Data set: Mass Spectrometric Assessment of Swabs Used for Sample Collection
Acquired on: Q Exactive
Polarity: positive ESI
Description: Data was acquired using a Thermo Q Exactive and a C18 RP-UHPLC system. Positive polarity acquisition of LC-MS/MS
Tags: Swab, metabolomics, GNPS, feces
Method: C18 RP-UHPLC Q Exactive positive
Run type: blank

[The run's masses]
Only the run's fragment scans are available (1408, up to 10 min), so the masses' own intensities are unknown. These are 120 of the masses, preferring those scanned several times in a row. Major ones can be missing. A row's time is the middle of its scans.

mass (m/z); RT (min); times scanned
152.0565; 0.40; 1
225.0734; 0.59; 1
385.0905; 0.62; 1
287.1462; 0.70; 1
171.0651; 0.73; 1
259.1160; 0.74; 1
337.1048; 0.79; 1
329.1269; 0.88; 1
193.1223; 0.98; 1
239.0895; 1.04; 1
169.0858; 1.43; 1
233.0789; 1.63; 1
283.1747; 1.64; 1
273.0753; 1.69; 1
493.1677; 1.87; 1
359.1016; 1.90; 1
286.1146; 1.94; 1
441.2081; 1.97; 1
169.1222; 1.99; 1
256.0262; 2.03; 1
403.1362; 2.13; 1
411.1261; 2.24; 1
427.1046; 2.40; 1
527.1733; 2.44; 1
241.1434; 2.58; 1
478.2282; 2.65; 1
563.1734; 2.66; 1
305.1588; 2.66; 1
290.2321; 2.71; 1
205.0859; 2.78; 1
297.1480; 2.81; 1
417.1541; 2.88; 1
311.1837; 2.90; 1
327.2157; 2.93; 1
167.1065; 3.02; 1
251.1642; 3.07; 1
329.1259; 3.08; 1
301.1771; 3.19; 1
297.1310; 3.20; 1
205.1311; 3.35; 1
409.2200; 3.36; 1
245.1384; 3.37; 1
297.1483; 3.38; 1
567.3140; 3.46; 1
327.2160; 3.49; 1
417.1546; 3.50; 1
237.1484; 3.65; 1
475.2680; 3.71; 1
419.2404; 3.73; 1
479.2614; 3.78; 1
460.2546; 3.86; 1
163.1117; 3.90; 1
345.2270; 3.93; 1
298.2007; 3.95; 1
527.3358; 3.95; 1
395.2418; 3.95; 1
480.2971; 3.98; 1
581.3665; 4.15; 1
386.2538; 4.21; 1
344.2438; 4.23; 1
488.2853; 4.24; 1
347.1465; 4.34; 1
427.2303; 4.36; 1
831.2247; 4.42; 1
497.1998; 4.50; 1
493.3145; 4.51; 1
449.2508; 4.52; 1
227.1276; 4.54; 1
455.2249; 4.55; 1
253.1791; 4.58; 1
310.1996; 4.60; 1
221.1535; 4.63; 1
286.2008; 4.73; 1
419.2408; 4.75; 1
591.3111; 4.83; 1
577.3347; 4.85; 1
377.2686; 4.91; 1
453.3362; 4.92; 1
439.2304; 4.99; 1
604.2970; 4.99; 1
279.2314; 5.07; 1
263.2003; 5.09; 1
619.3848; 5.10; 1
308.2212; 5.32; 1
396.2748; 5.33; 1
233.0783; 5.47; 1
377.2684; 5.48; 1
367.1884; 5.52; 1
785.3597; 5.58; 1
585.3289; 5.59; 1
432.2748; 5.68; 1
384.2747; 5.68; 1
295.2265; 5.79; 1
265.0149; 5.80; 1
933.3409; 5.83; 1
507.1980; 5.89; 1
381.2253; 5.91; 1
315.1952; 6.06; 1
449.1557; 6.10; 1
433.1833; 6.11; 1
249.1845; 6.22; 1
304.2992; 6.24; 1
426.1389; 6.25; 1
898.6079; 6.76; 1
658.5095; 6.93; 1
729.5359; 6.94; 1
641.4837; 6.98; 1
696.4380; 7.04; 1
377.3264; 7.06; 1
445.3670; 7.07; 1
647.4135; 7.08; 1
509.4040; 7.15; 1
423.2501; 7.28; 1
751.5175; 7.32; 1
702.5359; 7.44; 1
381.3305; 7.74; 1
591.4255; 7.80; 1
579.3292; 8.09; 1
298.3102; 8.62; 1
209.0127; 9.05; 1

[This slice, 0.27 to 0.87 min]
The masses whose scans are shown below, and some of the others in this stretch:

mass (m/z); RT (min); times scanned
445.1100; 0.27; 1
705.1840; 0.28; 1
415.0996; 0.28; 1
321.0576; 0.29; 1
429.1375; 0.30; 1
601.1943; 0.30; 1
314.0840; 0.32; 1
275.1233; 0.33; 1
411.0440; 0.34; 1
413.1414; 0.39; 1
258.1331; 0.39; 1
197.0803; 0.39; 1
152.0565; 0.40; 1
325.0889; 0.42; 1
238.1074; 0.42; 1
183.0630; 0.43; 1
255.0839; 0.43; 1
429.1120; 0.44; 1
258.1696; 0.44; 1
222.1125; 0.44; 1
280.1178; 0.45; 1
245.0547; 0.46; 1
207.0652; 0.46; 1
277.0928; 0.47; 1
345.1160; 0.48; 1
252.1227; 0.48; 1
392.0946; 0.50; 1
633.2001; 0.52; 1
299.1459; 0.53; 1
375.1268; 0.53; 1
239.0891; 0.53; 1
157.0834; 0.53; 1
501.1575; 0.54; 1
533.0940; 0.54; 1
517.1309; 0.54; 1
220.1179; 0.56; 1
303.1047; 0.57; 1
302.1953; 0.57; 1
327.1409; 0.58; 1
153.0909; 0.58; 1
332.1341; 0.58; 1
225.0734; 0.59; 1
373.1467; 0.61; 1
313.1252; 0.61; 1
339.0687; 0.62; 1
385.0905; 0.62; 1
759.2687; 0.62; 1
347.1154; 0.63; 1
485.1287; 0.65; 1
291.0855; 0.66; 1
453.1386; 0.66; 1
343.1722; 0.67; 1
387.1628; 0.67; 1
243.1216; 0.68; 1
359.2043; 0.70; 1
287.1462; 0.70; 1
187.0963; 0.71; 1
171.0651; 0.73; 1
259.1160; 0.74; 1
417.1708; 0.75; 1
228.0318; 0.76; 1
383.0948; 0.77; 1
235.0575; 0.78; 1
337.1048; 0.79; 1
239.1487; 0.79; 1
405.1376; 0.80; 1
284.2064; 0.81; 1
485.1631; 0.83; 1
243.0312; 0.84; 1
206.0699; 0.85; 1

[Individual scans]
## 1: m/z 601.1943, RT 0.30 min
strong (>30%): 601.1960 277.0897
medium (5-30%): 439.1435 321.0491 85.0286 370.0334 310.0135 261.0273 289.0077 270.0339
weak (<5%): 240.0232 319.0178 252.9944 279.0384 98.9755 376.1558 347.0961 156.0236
Ion formula probably C21H38NaO18+.
Peaks:
  85.0286 C4H5O2+
  277.0897 C9H18NaO8+
  347.0961 C12H20NaO10+
  439.1435 C15H28NaO13+
  601.1960 C21H38NaO18+ precursor
Possible structures for C21H38O18 [M+Na]+ (probability):
  OCC(O)COC1OC(CO)C(O)C(OC2OC(CO)C(OC3OC(CO)C(O)C(O)C3O)C(O)C2O)C1O: 0.07
  OCC(CO)OC1OC(CO)C(O)C(O)C1OC1OC(CO)C(O)C(O)C1OC1OC(CO)C(O)C(O)C1O: 0.06
  OCC(O)COC1OC(CO)C(OC2OC(COC3OC(CO)C(O)C(O)C3O)C(O)C(O)C2O)C(O)C1O (in silico): 0.03
  none of these: 0.84

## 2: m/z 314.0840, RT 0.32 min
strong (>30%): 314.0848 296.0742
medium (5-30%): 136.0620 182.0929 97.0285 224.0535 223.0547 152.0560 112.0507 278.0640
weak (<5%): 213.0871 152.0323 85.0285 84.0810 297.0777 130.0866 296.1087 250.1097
Losses from the precursor: H2O to 296.0742. Low-mass fragments fit 136.0620 C5H6N5+, 112.0507 C4H6N3O+, 97.0285 C5H5O2+, 85.0285 C4H5O2+.

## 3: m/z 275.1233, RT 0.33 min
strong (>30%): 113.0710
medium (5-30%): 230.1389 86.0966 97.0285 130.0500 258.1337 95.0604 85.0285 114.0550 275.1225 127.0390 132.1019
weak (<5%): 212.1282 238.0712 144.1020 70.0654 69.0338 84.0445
Ion formula probably C11H19N2O6+.
Peaks:
  85.0285 C4H5O2+
  86.0966 C5H12N+
  95.0604 C5H7N2+
  97.0285 C5H5O2+
  113.0710 C5H9N2O+
  114.0550 C5H8NO2+
  127.0390 C6H7O3+
  130.0500 C5H8NO3+
  132.1019 C6H14NO2+
  275.1225 C11H19N2O6+ precursor

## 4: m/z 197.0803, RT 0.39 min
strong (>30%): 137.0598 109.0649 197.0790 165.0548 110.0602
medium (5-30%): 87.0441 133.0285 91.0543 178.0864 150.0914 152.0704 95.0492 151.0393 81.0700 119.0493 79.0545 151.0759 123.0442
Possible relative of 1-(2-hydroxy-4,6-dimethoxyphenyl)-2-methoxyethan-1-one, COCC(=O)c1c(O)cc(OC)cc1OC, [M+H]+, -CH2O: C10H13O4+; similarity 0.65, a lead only. Ranked ion formulas (unconfirmed): C10H13O4+ 0.88. The first would be C10H12O4 as [M+H]+. Under C10H13O4+: fragment formulas: 165.0548 C9H9O3+, 151.0759 C9H11O2+, 151.0393 C8H7O3+, 137.0598 C8H9O2+, 133.0285 C8H5O2+, 123.0442 C7H7O2+, 119.0493 C8H7O+, 109.0649 C7H9O+, 95.0492 C6H7O+, 91.0543 C7H7+, 87.0441 C4H7O2+, 81.0700 C6H9+, 79.0545 C6H7+. Losses from the precursor: CH4O to 165.0548, C2H6O to 151.0393, C2H4O2 to 137.0598.

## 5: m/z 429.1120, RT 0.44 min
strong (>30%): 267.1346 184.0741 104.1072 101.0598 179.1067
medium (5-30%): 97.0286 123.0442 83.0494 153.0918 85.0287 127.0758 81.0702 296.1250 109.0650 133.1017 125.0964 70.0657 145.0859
Low-mass fragments fit 145.0859 C7H13O3+, 133.1017 C10H13+, 127.0758 C7H11O2+, 123.0442 C7H7O2+, 109.0650 C7H9O+, 104.1072 C5H14NO+, 101.0598 C5H9O2+, 97.0286 C5H5O2+, 85.0287 C4H5O2+, 83.0494 C5H7O+, 81.0702 C6H9+, 70.0657 C4H8N+.

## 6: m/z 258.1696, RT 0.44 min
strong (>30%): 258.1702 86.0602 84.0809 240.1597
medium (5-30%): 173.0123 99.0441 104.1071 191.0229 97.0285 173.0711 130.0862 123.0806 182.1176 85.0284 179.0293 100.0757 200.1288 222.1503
C13H24NO4+; most likely C13H23NO4 as [M+H]+. No structure assigned. This scan alone may not settle the call.
Peaks:
  84.0809 C5H10N+
  85.0284 C4H5O2+
  86.0602 C4H8NO+
  97.0285 C5H5O2+
  99.0441 C5H7O2+
  100.0757 C5H10NO+
  104.1071 C5H14NO+
  130.0862 C6H12NO2+
  182.1176 C10H16NO2+
  200.1288 C10H18NO3+
  240.1597 C13H22NO3+
  258.1702 C13H24NO4+ precursor

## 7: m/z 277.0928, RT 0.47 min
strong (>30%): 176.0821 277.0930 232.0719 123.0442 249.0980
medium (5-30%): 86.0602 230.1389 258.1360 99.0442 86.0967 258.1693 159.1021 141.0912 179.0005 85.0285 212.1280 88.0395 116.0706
C12H13N4O4+; most likely C12H12N4O4 as [M+H]+. No structure assigned.
Peaks:
  85.0285 C4H5O2+
  86.0602 C4H8NO+
  88.0395 C3H6NO2+
  99.0442 C5H7O2+
  123.0442 C7H7O2+
  176.0821 C9H10N3O+
  232.0719 C11H10N3O3+
  249.0980 C11H13N4O3+
  277.0930 C12H13N4O4+ precursor

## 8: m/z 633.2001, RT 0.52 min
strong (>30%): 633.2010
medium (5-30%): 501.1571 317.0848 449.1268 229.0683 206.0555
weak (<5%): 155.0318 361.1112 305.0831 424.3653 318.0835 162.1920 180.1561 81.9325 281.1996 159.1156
C25H38NaO17+; most likely C25H38O17 as [M+Na]+. No structure assigned. Likely class: Organooxygen compounds.
Peaks:
  155.0318 C5H8NaO4+
  206.0555 C9H11NaO4+•
  229.0683 C8H14NaO6+
  317.0848 C11H18NaO9+
  361.1112 C13H22NaO10+
  449.1268 C16H26NaO13+
  501.1571 C20H30NaO13+
  633.2010 C25H38NaO17+ precursor

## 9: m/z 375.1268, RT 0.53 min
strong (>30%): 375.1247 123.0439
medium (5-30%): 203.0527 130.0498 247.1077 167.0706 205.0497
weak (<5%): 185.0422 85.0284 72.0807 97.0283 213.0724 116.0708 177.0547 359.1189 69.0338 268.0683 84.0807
Low-mass fragments fit 167.0706 C9H11O3+, 130.0498 C5H8NO3+, 123.0439 C7H7O2+, 116.0708 C5H10NO2+, 97.0283 C5H5O2+, 85.0284 C4H5O2+, 84.0807 C5H10N+, 72.0807 C4H10N+, 69.0338 C4H5O+.

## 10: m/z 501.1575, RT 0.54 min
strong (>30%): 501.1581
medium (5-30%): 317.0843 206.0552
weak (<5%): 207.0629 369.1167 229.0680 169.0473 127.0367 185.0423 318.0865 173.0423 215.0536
Composition C20H30NaO13+; not identified further. Likely class: Organooxygen compounds.
Peaks:
  127.0367 C4H8NaO3+
  169.0473 C6H10NaO4+
  185.0423 C6H10NaO5+
  206.0552 C9H11NaO4+•
  207.0629 C9H12NaO4+
  229.0680 C8H14NaO6+
  317.0843 C11H18NaO9+
  369.1167 C15H22NaO9+
  501.1581 C20H30NaO13+ precursor

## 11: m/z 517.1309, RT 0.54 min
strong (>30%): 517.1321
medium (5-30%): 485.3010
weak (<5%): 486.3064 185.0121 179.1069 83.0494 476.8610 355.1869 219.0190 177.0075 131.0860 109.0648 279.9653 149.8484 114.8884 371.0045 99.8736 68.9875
Low-mass fragments fit 131.0860 C10H11+, 109.0648 C7H9O+, 83.0494 C5H7O+.

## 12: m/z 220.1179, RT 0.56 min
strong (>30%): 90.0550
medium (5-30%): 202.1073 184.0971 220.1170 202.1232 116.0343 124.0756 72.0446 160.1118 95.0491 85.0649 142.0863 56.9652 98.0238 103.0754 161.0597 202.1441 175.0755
C9H17NO5, [M+H]+: pantothenic acid or an isomer (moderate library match). CC(C)(CO)C(O)C(=O)NCCC(=O)O. Belongs to Organic oxygen compounds / Organooxygen compounds.
Peaks:
  72.0446 C3H6NO+
  85.0649 C5H9O+
  90.0550 C3H8NO2+
  95.0491 C6H7O+
  98.0238 C4H4NO2+
  103.0754 C5H11O2+
  116.0343 C4H6NO3+
  124.0756 C7H10NO+
  142.0863 C7H12NO2+
  184.0971 C9H14NO3+
  202.1073 C9H16NO4+
  220.1170 C9H18NO5+ precursor

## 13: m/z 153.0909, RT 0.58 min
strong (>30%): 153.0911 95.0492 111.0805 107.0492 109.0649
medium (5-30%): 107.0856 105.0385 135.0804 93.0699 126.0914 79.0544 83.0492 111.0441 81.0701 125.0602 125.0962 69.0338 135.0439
Composition C9H13O2+; not identified further.
Peaks:
  69.0338 C4H5O+
  79.0544 C6H7+
  81.0701 C6H9+
  83.0492 C5H7O+
  93.0699 C7H9+
  95.0492 C6H7O+
  107.0492 C7H7O+
  107.0856 C8H11+
  109.0649 C7H9O+
  111.0441 C6H7O2+
  111.0805 C7H11O+
  125.0602 C7H9O2+
  153.0911 C9H13O2+ precursor

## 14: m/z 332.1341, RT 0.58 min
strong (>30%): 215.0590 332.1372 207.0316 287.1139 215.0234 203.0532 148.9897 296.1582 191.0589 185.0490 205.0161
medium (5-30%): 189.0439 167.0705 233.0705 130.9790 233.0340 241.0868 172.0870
Losses from the precursor: HCl to 296.1582, CH3NO to 287.1139. Low-mass fragments fit 172.0870 C10H10N3+.

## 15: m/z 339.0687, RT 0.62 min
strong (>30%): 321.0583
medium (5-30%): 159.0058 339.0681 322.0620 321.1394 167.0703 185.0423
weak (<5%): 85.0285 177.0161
C13H16NaO9+; most likely C13H16O9 as [M+Na]+. No structure assigned.
Peaks:
  159.0058 C7H4NaO3+
  167.0703 C9H11O3+
  185.0423 C6H10NaO5+
  321.0583 C13H14NaO8+
  339.0681 C13H16NaO9+ precursor

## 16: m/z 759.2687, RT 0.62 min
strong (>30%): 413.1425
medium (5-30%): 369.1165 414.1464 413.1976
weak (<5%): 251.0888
Ranked ion formulas (unconfirmed): C38H47O14S+ 0.11.

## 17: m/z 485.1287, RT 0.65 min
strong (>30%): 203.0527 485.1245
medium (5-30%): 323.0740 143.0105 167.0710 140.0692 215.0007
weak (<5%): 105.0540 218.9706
C19H26NaO13+; most likely C19H26O13 as [M+Na]+. No structure assigned.
Peaks:
  105.0540 C4H9O3+
  143.0105 C7H4NaO2+
  167.0710 C9H11O3+
  203.0527 C6H12NaO6+
  323.0740 C13H16NaO8+
  485.1245 C19H26NaO13+ precursor
Possible structures for C19H26O13 [M+Na]+ (probability):
  O=C(OCC1OC(OC2(CO)OC(CO)C(O)C2O)C(O)C(O)C1O)c1ccccc1O: 0.10
  O=C(OCC1OC(OC2(CO)OC(CO)C(O)C2O)C(O)C(O)C1O)c1ccc(O)cc1: 0.06
  none of these: 0.84

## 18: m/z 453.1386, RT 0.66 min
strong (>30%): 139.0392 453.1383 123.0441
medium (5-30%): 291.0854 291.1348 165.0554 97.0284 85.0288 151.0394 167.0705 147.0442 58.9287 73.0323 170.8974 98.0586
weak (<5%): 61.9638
C21H25O11+; most likely C21H24O11 as [M+H]+. No structure assigned. Likely class: Flavonoids.
Peaks:
  85.0288 C4H5O2+
  97.0284 C5H5O2+
  123.0441 C7H7O2+
  139.0392 C7H7O3+
  147.0442 C9H7O2+
  151.0394 C8H7O3+
  165.0554 C9H9O3+
  167.0705 C9H11O3+
  291.0854 C15H15O6+
  453.1383 C21H25O11+ precursor
Possible structures for C21H24O11 [M+H]+ (probability):
  Catechin 7-O-glucopyranoside, OCC1OC(Oc2cc(O)c3c(c2)OC(c2ccc(O)c(O)c2)C(O)C3)C(O)C(O)C1O: 0.50
  Catechin-5-O-glucoside, OCC1OC(Oc2cc(O)cc3c2CC(O)C(c2ccc(O)c(O)c2)O3)C(O)C(O)C1O: 0.17
  Catechin 4'-O-glucopyranoside, OCC1OC(Oc2ccc(C3Oc4cc(O)cc(O)c4CC3O)cc2O)C(O)C(O)C1O: 0.07
  Catechin 3'-glucoside, OCC1OC(Oc2cc(C3Oc4cc(O)cc(O)c4CC3O)ccc2O)C(O)C(O)C1O: 0.05
  none of these: 0.21

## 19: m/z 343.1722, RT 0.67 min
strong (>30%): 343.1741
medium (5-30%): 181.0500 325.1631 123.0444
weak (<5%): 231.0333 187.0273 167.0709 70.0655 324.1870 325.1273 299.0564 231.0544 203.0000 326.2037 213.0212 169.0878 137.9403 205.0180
Losses from the precursor: H2O to 325.1631. Low-mass fragments fit 123.0444 C7H7O2+, 70.0655 C4H8N+.

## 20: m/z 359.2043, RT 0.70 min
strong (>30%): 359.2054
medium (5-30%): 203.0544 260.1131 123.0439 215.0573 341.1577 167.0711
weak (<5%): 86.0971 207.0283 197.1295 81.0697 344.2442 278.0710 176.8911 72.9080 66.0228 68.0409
Low-mass fragments fit 123.0439 C7H7O2+, 86.0971 C5H12N+, 81.0697 C6H9+.

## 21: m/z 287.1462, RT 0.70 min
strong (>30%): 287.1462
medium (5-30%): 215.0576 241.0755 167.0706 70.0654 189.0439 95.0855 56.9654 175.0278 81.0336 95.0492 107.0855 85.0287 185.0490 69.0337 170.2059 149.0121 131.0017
Low-mass fragments fit 107.0855 C8H11+, 95.0855 C7H11+, 95.0492 C6H7O+, 85.0287 C4H5O2+, 81.0336 C5H5O+, 70.0654 C4H8N+, 69.0337 C4H5O+.

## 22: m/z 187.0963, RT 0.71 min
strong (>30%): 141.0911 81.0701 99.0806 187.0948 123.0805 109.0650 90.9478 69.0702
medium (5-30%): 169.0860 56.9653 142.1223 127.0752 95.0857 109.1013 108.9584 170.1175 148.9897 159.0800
C9H15O4+; most likely C9H14O4 as [M+H]+. No structure assigned.
Peaks:
  69.0702 C5H9+
  81.0701 C6H9+
  95.0857 C7H11+
  99.0806 C6H11O+
  109.0650 C7H9O+
  109.1013 C8H13+
  127.0752 C7H11O2+
  141.0911 C8H13O2+
  169.0860 C9H13O3+
  187.0948 C9H15O4+ precursor

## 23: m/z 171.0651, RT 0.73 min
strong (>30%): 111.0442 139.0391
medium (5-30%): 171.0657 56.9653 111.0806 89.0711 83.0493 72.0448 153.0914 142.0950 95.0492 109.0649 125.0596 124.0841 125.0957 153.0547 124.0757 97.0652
C8H11O4+; most likely C8H10O4 as [M+H]+. No structure assigned.
Peaks:
  83.0493 C5H7O+
  95.0492 C6H7O+
  97.0652 C6H9O+
  109.0649 C7H9O+
  111.0442 C6H7O2+
  125.0596 C7H9O2+
  139.0391 C7H7O3+
  153.0547 C8H9O3+
  171.0657 C8H11O4+ precursor

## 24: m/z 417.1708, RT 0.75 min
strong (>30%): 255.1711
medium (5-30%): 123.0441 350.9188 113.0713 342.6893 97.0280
Ranked ion formulas (unconfirmed): C14H29N2O12+ 0.51. Under C14H29N2O12+: fragment formulas: 123.0441 C7H7O2+, 113.0713 C5H9N2O+, 97.0280 C5H5O2+.

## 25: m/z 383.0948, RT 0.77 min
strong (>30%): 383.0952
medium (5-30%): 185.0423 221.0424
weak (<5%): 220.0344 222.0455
C15H20NaO10+; most likely C15H20O10 as [M+Na]+. No structure assigned.
Peaks:
  185.0423 C6H10NaO5+
  221.0424 C9H10NaO5+
  383.0952 C15H20NaO10+ precursor
Possible structures for C15H20O10 [M+Na]+ (probability):
  Glucosyringic acid, COc1cc(C(=O)O)cc(OC)c1OC1OC(CO)C(O)C(O)C1O: 0.14
  Benzoic acid + 1O, 2MeO, O-Hex, COc1cc(C(=O)OC2OC(CO)C(O)C(O)C2O)cc(OC)c1O: 0.08
  COc1cc(C(=O)OC2OC(CO)C(O)C(O)C2O)cc(O)c1OC: 0.03
  none of these: 0.75

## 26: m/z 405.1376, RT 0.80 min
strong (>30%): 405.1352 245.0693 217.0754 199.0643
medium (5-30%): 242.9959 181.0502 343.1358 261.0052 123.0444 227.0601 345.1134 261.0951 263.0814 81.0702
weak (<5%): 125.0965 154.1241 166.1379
Low-mass fragments fit 123.0444 C7H7O2+, 81.0702 C6H9+.

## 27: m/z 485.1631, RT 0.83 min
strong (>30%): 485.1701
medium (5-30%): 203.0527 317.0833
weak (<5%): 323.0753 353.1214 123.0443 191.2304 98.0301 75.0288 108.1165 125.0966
Low-mass fragments fit 123.0443 C7H7O2+.

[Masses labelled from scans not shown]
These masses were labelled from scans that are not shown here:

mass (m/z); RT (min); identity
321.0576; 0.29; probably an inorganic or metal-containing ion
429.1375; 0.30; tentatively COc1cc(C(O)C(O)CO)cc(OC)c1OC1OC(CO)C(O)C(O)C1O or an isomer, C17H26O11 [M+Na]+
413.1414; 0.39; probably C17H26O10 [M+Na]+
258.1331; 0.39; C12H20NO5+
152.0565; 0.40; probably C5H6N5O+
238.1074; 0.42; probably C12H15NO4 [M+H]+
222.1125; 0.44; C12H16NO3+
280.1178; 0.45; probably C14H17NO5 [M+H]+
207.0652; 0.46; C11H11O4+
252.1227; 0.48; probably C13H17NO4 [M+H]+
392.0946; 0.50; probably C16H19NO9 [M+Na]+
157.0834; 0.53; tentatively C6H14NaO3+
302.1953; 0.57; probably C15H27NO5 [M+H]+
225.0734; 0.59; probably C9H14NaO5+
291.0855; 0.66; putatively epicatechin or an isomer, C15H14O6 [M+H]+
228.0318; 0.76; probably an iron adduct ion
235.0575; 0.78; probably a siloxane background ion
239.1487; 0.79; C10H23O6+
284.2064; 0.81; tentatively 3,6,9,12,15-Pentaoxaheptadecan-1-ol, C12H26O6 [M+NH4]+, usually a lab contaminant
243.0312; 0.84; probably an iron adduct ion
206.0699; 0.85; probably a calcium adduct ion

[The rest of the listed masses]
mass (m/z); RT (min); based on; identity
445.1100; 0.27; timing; probably [M+K]+ of the molecule that gives 429.1375 (C17H26O11)
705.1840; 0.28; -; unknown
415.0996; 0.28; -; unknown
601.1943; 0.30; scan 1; tentatively C21H38NaO18+
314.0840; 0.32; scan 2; unknown
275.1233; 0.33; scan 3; tentatively C11H19N2O6+
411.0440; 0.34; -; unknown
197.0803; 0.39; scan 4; unknown
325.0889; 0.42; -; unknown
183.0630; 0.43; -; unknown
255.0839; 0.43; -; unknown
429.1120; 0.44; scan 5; unknown
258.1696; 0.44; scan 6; probably C13H23NO4 [M+H]+
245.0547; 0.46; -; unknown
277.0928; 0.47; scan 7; probably C12H12N4O4 [M+H]+
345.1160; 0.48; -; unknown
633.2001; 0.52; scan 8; probably C25H38O17 [M+Na]+
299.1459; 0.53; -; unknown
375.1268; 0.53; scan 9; unknown
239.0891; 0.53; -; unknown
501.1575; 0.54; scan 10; C20H30NaO13+
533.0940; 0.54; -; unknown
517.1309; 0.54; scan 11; unknown
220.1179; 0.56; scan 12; tentatively pantothenic acid or an isomer, C9H17NO5 [M+H]+
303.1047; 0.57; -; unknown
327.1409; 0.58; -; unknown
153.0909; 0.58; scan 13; C9H13O2+
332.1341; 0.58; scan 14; unknown
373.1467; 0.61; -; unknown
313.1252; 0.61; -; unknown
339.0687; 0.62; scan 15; probably C13H16O9 [M+Na]+
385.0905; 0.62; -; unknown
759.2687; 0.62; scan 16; unknown
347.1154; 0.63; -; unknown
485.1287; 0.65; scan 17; probably C19H26O13 [M+Na]+
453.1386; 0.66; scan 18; probably C21H24O11 [M+H]+
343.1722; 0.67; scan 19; unknown
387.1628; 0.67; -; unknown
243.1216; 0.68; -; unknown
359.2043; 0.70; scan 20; unknown
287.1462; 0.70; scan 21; unknown
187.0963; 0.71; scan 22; probably C9H14O4 [M+H]+
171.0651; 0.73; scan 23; probably C8H10O4 [M+H]+
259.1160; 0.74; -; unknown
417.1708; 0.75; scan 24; unknown
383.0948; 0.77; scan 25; probably C15H20O10 [M+Na]+
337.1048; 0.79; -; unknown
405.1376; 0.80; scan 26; unknown
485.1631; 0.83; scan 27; unknown

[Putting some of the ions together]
- At 0.30 min, 2 masses probably come from one molecule, tentatively COc1cc(C(O)C(O)CO)cc(OC)c1OC1OC(CO)C(O)C(O)C1O or an isomer (C17H26O11): 429.1375 [M+Na]+ and 445.1100 [M+K]+.